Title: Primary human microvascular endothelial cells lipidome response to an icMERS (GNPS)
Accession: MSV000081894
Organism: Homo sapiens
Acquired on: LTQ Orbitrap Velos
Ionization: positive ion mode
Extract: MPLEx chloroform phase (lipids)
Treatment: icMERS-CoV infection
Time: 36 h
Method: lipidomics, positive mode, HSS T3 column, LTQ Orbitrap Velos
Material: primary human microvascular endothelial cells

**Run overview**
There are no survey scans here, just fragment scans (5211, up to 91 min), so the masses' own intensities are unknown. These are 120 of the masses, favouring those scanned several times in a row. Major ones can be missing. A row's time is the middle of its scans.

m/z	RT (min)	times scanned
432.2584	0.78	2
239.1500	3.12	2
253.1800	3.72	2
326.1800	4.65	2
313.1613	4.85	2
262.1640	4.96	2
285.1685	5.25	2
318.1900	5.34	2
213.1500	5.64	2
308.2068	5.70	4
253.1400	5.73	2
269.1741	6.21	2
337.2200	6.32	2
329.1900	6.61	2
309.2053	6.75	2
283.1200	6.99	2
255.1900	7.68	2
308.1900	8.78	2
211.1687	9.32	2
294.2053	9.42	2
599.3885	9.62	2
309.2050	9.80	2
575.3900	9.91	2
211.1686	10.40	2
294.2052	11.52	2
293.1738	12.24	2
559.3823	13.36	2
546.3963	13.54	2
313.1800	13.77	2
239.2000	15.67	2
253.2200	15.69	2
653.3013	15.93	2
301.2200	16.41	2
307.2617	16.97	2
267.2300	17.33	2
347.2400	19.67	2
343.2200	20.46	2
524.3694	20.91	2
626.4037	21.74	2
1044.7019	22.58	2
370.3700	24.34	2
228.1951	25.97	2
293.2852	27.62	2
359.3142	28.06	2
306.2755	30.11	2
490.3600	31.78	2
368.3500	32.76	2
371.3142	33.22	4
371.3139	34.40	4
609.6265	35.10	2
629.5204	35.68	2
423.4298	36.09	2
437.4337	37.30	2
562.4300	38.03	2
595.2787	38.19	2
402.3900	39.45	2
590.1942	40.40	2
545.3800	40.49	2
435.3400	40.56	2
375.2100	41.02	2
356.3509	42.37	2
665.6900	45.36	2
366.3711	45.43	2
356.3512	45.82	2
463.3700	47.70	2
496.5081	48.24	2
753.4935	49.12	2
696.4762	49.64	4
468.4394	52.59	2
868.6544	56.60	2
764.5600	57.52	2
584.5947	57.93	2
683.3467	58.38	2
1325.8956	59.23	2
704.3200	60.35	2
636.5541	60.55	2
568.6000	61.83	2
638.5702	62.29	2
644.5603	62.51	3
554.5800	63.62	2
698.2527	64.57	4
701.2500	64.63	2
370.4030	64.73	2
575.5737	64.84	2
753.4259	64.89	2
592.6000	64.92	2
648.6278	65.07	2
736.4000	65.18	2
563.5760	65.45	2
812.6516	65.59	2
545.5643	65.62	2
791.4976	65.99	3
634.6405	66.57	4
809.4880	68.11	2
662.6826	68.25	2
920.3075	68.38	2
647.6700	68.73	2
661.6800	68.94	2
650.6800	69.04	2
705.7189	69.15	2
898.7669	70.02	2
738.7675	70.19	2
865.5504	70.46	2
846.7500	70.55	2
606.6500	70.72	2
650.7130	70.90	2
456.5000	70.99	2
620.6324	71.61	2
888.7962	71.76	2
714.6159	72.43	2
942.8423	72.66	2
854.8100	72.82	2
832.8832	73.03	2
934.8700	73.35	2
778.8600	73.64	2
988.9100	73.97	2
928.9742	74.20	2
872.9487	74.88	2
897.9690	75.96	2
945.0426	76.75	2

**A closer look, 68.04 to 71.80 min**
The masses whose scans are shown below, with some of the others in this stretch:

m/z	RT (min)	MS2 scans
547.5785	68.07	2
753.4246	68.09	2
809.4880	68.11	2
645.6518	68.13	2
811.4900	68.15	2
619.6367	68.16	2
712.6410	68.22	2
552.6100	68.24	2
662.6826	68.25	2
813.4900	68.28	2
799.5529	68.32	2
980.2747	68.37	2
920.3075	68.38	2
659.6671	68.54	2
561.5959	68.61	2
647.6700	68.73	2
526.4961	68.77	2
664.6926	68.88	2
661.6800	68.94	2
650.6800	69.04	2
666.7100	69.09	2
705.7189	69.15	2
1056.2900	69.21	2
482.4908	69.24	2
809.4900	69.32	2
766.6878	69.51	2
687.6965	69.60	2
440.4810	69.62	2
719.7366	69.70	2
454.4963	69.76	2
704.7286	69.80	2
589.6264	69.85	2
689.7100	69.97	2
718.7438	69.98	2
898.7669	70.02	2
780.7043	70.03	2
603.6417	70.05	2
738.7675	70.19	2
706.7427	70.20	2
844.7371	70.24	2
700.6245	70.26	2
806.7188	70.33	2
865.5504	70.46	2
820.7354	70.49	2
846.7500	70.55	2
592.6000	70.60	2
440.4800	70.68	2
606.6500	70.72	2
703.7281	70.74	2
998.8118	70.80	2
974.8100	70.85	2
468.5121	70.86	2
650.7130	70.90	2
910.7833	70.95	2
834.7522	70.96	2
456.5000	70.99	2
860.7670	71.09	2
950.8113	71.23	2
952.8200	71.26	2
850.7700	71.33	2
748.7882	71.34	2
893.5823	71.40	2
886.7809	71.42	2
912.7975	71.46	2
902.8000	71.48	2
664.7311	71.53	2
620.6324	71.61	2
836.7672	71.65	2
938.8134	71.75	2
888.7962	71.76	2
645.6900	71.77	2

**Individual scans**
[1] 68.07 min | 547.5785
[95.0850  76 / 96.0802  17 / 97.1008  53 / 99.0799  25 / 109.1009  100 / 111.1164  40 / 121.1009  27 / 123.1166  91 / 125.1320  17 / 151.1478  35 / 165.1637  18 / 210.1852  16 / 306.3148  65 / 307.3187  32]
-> Fragments with one fitting formula: 165.1637 C12H21+, 151.1478 C11H19+, 125.1320 C9H17+, 123.1166 C9H15+, 121.1009 C9H13+, 111.1164 C8H15+, 109.1009 C8H13+, 97.1008 C7H13+, 96.0802 C6H10N+, 95.0850 C7H11+. No formula scored well. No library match.

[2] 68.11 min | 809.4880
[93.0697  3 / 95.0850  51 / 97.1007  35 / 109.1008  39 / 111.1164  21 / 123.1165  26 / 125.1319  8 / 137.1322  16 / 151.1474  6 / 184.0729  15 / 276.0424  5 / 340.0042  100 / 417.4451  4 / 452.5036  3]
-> Fragments with one fitting formula: 151.1474 C11H19+, 137.1322 C10H17+, 125.1319 C9H17+, 123.1165 C9H15+, 111.1164 C8H15+, 109.1008 C8H13+, 97.1007 C7H13+, 95.0850 C7H11+. No formula scored well. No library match.

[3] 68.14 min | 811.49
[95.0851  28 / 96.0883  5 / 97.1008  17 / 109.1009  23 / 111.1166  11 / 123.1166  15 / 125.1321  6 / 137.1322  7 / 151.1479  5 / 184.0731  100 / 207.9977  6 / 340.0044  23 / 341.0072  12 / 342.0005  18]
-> Fragments with one fitting formula: 137.1322 C10H17+, 125.1321 C9H17+, 123.1166 C9H15+, 111.1166 C8H15+, 109.1009 C8H13+, 97.1008 C7H13+, 95.0851 C7H11+. No formula scored well. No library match.

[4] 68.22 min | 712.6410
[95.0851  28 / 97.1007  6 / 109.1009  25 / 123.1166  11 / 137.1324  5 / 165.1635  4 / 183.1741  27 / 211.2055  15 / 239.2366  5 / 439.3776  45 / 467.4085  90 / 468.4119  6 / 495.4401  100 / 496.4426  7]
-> Lipid: TG 40:0 (C43H82O6, [M+NH4]+).
Peaks:
495.4401 = C31H59O4+
467.4085 = C29H55O4+
439.3776 = C27H51O4+
239.2366 = C16H31O+
211.2055 = C14H27O+
183.1741 = C12H23O+
165.1635 = C12H21+
137.1324 = C10H17+
123.1166 = C9H15+
109.1009 = C8H13+
97.1007 = C7H13+
95.0851 = C7H11+

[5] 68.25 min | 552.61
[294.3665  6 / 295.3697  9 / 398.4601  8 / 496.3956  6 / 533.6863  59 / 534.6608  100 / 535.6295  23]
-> Reads as inorganic or metal-containing ion.

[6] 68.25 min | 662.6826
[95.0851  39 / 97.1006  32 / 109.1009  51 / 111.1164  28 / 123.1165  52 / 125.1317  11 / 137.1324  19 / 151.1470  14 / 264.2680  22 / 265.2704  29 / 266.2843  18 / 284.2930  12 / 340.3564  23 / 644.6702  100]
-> Fragments with one fitting formula: 151.1470 C11H19+, 137.1324 C10H17+, 125.1317 C9H17+, 123.1165 C9H15+, 111.1164 C8H15+, 109.1009 C8H13+, 97.1006 C7H13+, 95.0851 C7H11+. No formula scored well. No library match.

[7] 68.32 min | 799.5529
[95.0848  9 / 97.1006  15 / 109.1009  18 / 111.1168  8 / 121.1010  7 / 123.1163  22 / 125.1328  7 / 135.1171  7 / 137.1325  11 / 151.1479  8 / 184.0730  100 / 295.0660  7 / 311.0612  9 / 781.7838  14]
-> Fragments with one fitting formula: 151.1479 C11H19+, 137.1325 C10H17+, 135.1171 C10H15+, 125.1328 C9H17+, 123.1163 C9H15+, 121.1010 C9H13+, 111.1168 C8H15+, 109.1009 C8H13+, 97.1006 C7H13+, 95.0848 C7H11+. No formula scored well. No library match.

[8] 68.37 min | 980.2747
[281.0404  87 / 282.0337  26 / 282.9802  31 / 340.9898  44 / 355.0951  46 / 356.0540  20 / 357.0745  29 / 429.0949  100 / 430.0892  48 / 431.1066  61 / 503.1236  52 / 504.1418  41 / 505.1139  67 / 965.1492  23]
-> Reads as siloxane background ion. This scan alone may not settle the call.

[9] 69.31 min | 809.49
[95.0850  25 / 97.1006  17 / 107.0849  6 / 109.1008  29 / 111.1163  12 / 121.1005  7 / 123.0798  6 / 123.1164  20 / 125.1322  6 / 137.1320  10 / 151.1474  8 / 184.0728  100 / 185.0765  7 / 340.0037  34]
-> Fragments with one fitting formula: 151.1474 C11H19+, 137.1320 C10H17+, 125.1322 C9H17+, 123.1164 C9H15+, 121.1005 C9H13+, 111.1163 C8H15+, 109.1008 C8H13+, 107.0849 C8H11+, 97.1006 C7H13+, 95.0850 C7H11+. No formula scored well. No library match.

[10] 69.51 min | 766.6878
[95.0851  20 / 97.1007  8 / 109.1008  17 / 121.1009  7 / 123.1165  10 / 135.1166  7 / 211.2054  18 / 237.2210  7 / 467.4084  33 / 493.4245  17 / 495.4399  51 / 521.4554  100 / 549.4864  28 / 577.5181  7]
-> Lipid: TG 44:1 (C47H88O6, [M+NH4]+). Only the total of carbons and double bonds is known.
Peaks:
577.5181 = C37H69O4+
549.4864 = C35H65O4+
521.4554 = C33H61O4+
495.4399 = C31H59O4+
493.4245 = C31H57O4+
467.4084 = C29H55O4+
237.2210 = C16H29O+
211.2054 = C14H27O+
135.1166 = C10H15+
123.1165 = C9H15+
121.1009 = C9H13+
109.1008 = C8H13+
97.1007 = C7H13+
95.0851 = C7H11+

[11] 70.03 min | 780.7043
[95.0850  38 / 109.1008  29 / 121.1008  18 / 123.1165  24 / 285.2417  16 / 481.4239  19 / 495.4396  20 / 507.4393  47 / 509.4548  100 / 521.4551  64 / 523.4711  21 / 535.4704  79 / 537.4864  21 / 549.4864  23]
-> triacylglycerol; TG 45:1; C48H90O6; [M+NH4]+. Only the total of carbons and double bonds is known.
Peaks:
549.4864 = C35H65O4+
537.4864 = C34H65O4+
535.4704 = C34H63O4+
523.4711 = C33H63O4+
521.4551 = C33H61O4+
509.4548 = C32H61O4+
507.4393 = C32H59O4+
495.4396 = C31H59O4+
481.4239 = C30H57O4+
285.2417 = C17H33O3+
123.1165 = C9H15+
121.1008 = C9H13+
109.1008 = C8H13+
95.0850 = C7H11+

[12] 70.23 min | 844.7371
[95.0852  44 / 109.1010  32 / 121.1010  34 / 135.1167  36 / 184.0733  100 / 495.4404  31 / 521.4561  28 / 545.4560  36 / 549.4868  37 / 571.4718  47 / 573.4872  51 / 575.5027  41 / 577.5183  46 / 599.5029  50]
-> [M+NH4]+ of TG 50:4, C53H94O6 (rule-based lipid annotation). Only the total of carbons and double bonds is known.
Peaks:
599.5029 = C39H67O4+
577.5183 = C37H69O4+
575.5027 = C37H67O4+
573.4872 = C37H65O4+
571.4718 = C37H63O4+
549.4868 = C35H65O4+
545.4560 = C35H61O4+
521.4561 = C33H61O4+
495.4404 = C31H59O4+
135.1167 = C10H15+
121.1010 = C9H13+
109.1010 = C8H13+
95.0852 = C7H11+

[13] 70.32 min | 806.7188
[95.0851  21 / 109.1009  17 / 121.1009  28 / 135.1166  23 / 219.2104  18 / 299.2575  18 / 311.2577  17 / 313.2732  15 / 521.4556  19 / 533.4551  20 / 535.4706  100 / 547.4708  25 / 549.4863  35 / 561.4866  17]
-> Lipid: TG 47:2 (C50H92O6, [M+NH4]+). Sum composition; the individual chains are not resolved.
Peaks:
561.4866 = C36H65O4+
549.4863 = C35H65O4+
547.4708 = C35H63O4+
535.4706 = C34H63O4+
533.4551 = C34H61O4+
521.4556 = C33H61O4+
313.2732 = C19H37O3+
311.2577 = C19H35O3+
299.2575 = C18H35O3+
219.2104 = C16H27+
135.1166 = C10H15+
121.1009 = C9H13+
109.1009 = C8H13+
95.0851 = C7H11+

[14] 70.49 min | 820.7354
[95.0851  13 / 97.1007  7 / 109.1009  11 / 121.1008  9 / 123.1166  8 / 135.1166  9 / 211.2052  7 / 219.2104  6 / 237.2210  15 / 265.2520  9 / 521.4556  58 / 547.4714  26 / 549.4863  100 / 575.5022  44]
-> Level 3: TG 48:2 | C51H94O6 | [M+NH4]+. Sum composition; the individual chains are not resolved.
Peaks:
575.5022 = C37H67O4+
549.4863 = C35H65O4+
547.4714 = C35H63O4+
521.4556 = C33H61O4+
265.2520 = C18H33O+
237.2210 = C16H29O+
219.2104 = C16H27+
211.2052 = C14H27O+
135.1166 = C10H15+
123.1166 = C9H15+
121.1008 = C9H13+
109.1009 = C8H13+
97.1007 = C7H13+
95.0851 = C7H11+

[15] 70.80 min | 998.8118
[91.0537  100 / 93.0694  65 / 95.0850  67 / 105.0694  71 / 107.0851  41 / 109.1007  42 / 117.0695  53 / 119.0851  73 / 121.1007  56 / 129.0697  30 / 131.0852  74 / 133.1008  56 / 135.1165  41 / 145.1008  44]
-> [M+NH4]+ of TG 62:11, C65H104O6; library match, given at the level the spectrum supports.
Peaks:
145.1008 = C11H13+
135.1165 = C10H15+
133.1008 = C10H13+
131.0852 = C10H11+
129.0697 = C10H9+
121.1007 = C9H13+
119.0851 = C9H11+
117.0695 = C9H9+
109.1007 = C8H13+
107.0851 = C8H11+
105.0694 = C8H9+
95.0850 = C7H11+
93.0694 = C7H9+
91.0537 = C7H7+

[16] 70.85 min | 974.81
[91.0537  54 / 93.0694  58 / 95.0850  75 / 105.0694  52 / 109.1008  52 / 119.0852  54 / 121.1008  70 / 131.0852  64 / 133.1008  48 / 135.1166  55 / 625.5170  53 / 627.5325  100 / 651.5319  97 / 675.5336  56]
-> Lipid: TG 60:9 (C63H104O6, [M+NH4]+). Sum composition; the individual chains are not resolved.
Peaks:
675.5336 = C45H71O4+
651.5319 = C43H71O4+
627.5325 = C41H71O4+
625.5170 = C41H69O4+
135.1166 = C10H15+
133.1008 = C10H13+
131.0852 = C10H11+
121.1008 = C9H13+
119.0852 = C9H11+
109.1008 = C8H13+
105.0694 = C8H9+
95.0850 = C7H11+
93.0694 = C7H9+
91.0537 = C7H7+

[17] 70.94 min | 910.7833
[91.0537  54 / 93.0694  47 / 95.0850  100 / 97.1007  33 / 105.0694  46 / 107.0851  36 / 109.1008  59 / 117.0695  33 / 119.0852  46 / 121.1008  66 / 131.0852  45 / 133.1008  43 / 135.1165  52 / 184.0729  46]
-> [M+NH4]+ of C58H100O6. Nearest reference: TG 55:6; the fit is partial.
Peaks:
135.1165 = C10H15+
133.1008 = C10H13+
131.0852 = C10H11+
121.1008 = C9H13+
119.0852 = C9H11+
117.0695 = C9H9+
109.1008 = C8H13+
107.0851 = C8H11+
105.0694 = C8H9+
97.1007 = C7H13+
95.0850 = C7H11+
93.0694 = C7H9+
91.0537 = C7H7+

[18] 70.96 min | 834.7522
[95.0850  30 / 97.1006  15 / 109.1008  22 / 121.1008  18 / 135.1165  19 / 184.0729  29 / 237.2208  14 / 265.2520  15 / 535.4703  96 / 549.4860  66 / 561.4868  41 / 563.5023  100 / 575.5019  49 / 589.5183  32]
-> Lipid: TG 49:2 (C52H96O6, [M+NH4]+).
Peaks:
589.5183 = C38H69O4+
575.5019 = C37H67O4+
563.5023 = C36H67O4+
561.4868 = C36H65O4+
549.4860 = C35H65O4+
535.4703 = C34H63O4+
265.2520 = C18H33O+
237.2208 = C16H29O+
135.1165 = C10H15+
121.1008 = C9H13+
109.1008 = C8H13+
97.1006 = C7H13+
95.0850 = C7H11+

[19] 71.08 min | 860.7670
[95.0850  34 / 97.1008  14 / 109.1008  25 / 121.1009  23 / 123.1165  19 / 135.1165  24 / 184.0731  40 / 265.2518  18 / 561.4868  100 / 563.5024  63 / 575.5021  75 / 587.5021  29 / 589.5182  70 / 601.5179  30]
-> triacylglycerol; TG 51:3; C54H98O6; [M+NH4]+.
Peaks:
601.5179 = C39H69O4+
589.5182 = C38H69O4+
587.5021 = C38H67O4+
575.5021 = C37H67O4+
563.5024 = C36H67O4+
561.4868 = C36H65O4+
265.2518 = C18H33O+
135.1165 = C10H15+
123.1165 = C9H15+
121.1009 = C9H13+
109.1008 = C8H13+
97.1008 = C7H13+
95.0850 = C7H11+

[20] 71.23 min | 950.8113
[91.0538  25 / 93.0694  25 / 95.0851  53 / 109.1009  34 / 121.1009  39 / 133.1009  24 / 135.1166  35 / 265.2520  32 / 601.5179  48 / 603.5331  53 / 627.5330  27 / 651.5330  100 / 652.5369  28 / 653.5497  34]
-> [M+NH4]+ of TG 58:7, C61H104O6 (rule-based lipid annotation).
Peaks:
653.5497 = C43H73O4+
651.5330 = C43H71O4+
627.5330 = C41H71O4+
603.5331 = C39H71O4+
601.5179 = C39H69O4+
265.2520 = C18H33O+
135.1166 = C10H15+
133.1009 = C10H13+
121.1009 = C9H13+
109.1009 = C8H13+
95.0851 = C7H11+
93.0694 = C7H9+
91.0538 = C7H7+

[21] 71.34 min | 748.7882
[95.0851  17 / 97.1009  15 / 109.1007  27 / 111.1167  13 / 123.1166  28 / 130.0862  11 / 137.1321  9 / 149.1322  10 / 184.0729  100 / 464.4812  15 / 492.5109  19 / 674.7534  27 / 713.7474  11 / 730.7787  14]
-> Fragments with one fitting formula: 149.1322 C11H17+, 137.1321 C10H17+, 130.0862 C6H12NO2+, 123.1166 C9H15+, 111.1167 C8H15+, 109.1007 C8H13+, 97.1009 C7H13+, 95.0851 C7H11+. No formula scored well. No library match.

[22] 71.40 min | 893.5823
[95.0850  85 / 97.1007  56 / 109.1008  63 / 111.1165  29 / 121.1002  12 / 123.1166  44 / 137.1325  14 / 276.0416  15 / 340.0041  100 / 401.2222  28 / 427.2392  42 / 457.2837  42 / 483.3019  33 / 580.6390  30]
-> Fragments with one fitting formula: 137.1325 C10H17+, 123.1166 C9H15+, 121.1002 C9H13+, 111.1165 C8H15+, 109.1008 C8H13+, 97.1007 C7H13+, 95.0850 C7H11+. No formula scored well. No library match.

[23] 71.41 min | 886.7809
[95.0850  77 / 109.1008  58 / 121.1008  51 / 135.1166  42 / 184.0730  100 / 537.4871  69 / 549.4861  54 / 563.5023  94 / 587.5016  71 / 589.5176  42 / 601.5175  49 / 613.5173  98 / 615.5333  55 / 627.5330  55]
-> triacylglycerol; TG 53:4; C56H100O6; [M+NH4]+. Sum composition; the individual chains are not resolved.
Peaks:
627.5330 = C41H71O4+
615.5333 = C40H71O4+
613.5173 = C40H69O4+
601.5175 = C39H69O4+
589.5176 = C38H69O4+
587.5016 = C38H67O4+
563.5023 = C36H67O4+
549.4861 = C35H65O4+
537.4871 = C34H65O4+
135.1166 = C10H15+
121.1008 = C9H13+
109.1008 = C8H13+
95.0850 = C7H11+

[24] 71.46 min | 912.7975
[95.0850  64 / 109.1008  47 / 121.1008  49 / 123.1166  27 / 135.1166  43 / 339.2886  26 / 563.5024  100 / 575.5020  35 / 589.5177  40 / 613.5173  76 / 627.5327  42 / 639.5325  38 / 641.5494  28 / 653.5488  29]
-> Lipid: TG 55:5 (C58H102O6, [M+NH4]+).
Peaks:
653.5488 = C43H73O4+
641.5494 = C42H73O4+
639.5325 = C42H71O4+
627.5327 = C41H71O4+
613.5173 = C40H69O4+
589.5177 = C38H69O4+
575.5020 = C37H67O4+
563.5024 = C36H67O4+
339.2886 = C21H39O3+
135.1166 = C10H15+
123.1166 = C9H15+
121.1008 = C9H13+
109.1008 = C8H13+
95.0850 = C7H11+

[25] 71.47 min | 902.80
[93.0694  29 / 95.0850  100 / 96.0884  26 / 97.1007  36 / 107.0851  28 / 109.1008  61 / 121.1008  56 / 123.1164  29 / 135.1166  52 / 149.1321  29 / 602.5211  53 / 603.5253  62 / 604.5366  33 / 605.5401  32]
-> Fragments with one fitting formula: 149.1321 C11H17+, 135.1166 C10H15+, 123.1164 C9H15+, 121.1008 C9H13+, 109.1008 C8H13+, 107.0851 C8H11+, 97.1007 C7H13+, 95.0850 C7H11+, 93.0694 C7H9+. No formula scored well. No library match.

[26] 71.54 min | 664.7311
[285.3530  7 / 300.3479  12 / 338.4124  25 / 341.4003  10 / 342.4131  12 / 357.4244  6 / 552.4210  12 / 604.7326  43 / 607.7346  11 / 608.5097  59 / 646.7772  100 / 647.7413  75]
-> Reads as inorganic or metal-containing ion.

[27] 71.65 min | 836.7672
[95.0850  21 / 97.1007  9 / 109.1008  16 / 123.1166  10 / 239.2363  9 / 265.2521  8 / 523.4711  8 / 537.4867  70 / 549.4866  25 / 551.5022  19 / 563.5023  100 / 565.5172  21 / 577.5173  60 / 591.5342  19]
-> [M+NH4]+ of TG 49:1, C52H98O6 (rule-based lipid annotation).
Peaks:
591.5342 = C38H71O4+
577.5173 = C37H69O4+
565.5172 = C36H69O4+
563.5023 = C36H67O4+
551.5022 = C35H67O4+
549.4866 = C35H65O4+
537.4867 = C34H65O4+
523.4711 = C33H63O4+
265.2521 = C18H33O+
239.2363 = C16H31O+
123.1166 = C9H15+
109.1008 = C8H13+
97.1007 = C7H13+
95.0850 = C7H11+

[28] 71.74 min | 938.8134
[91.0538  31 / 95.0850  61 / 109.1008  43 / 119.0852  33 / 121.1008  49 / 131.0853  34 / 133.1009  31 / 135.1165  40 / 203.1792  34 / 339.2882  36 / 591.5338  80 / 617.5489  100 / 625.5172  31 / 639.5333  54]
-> Lipid: TG 57:6 (C60H104O6, [M+NH4]+). Only the total of carbons and double bonds is known.
Peaks:
639.5333 = C42H71O4+
625.5172 = C41H69O4+
617.5489 = C40H73O4+
591.5338 = C38H71O4+
339.2882 = C21H39O3+
203.1792 = C15H23+
135.1165 = C10H15+
133.1009 = C10H13+
131.0853 = C10H11+
121.1008 = C9H13+
119.0852 = C9H11+
109.1008 = C8H13+
95.0850 = C7H11+
91.0538 = C7H7+

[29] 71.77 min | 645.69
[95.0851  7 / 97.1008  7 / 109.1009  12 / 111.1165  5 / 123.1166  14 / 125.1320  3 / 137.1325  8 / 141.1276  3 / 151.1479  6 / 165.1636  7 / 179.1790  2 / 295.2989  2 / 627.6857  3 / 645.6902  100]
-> Fragments with one fitting formula: 165.1636 C12H21+, 151.1479 C11H19+, 141.1276 C9H17O+, 137.1325 C10H17+, 125.1320 C9H17+, 123.1166 C9H15+, 111.1165 C8H15+, 109.1009 C8H13+, 97.1008 C7H13+, 95.0851 C7H11+. No formula scored well. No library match.

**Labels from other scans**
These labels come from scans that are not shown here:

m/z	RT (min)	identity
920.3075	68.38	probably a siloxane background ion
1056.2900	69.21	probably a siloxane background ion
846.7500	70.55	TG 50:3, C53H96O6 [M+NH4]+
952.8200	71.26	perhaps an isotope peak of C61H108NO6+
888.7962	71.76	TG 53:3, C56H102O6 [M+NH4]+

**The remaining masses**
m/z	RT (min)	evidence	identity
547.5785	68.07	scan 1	unlabelled
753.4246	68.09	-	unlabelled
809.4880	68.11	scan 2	unlabelled
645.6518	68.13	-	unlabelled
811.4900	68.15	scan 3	unlabelled
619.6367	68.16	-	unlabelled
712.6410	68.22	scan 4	TG 40:0, C43H82O6 [M+NH4]+
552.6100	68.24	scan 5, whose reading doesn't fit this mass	unlabelled
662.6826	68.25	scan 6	unlabelled
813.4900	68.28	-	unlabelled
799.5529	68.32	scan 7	unlabelled
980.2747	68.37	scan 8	probably a siloxane background ion
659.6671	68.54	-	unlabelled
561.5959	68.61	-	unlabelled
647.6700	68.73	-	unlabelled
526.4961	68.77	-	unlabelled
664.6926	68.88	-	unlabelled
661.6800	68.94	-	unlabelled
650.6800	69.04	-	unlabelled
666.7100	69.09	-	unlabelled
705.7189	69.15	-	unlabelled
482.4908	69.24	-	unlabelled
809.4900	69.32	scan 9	unlabelled
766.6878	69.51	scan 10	TG 44:1, C47H88O6 [M+NH4]+
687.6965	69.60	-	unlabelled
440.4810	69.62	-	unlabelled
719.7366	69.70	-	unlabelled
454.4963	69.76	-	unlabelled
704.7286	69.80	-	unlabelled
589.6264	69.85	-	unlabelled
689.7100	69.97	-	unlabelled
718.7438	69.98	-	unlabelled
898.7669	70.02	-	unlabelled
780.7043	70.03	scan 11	TG 45:1, C48H90O6 [M+NH4]+
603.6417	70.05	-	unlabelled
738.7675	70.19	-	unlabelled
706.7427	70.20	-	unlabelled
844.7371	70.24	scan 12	TG 50:4, C53H94O6 [M+NH4]+
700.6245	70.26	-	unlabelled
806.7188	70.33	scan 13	TG 47:2, C50H92O6 [M+NH4]+
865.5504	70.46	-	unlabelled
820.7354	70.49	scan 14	TG 48:2, C51H94O6 [M+NH4]+
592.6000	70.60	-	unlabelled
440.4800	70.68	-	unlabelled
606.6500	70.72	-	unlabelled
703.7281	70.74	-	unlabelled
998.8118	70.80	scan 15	putatively TG 62:11, C65H104O6 [M+NH4]+
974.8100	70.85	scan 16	TG 60:9, C63H104O6 [M+NH4]+
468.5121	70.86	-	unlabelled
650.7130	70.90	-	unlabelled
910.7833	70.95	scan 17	tentatively TG 55:6 or an isomer, C58H100O6 [M+NH4]+
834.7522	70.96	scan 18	TG 49:2, C52H96O6 [M+NH4]+
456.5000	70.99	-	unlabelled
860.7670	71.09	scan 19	TG 51:3, C54H98O6 [M+NH4]+
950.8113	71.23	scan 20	TG 58:7, C61H104O6 [M+NH4]+
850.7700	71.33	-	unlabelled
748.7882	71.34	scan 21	unlabelled
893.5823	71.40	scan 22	unlabelled
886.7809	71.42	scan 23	TG 53:4, C56H100O6 [M+NH4]+
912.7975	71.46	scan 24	TG 55:5, C58H102O6 [M+NH4]+
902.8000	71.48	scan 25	unlabelled
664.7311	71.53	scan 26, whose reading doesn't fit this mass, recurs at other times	unlabelled (perhaps background, or a peak's tail)
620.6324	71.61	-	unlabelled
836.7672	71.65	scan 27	TG 49:1, C52H98O6 [M+NH4]+
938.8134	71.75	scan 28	TG 57:6, C60H104O6 [M+NH4]+
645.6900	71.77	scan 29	unlabelled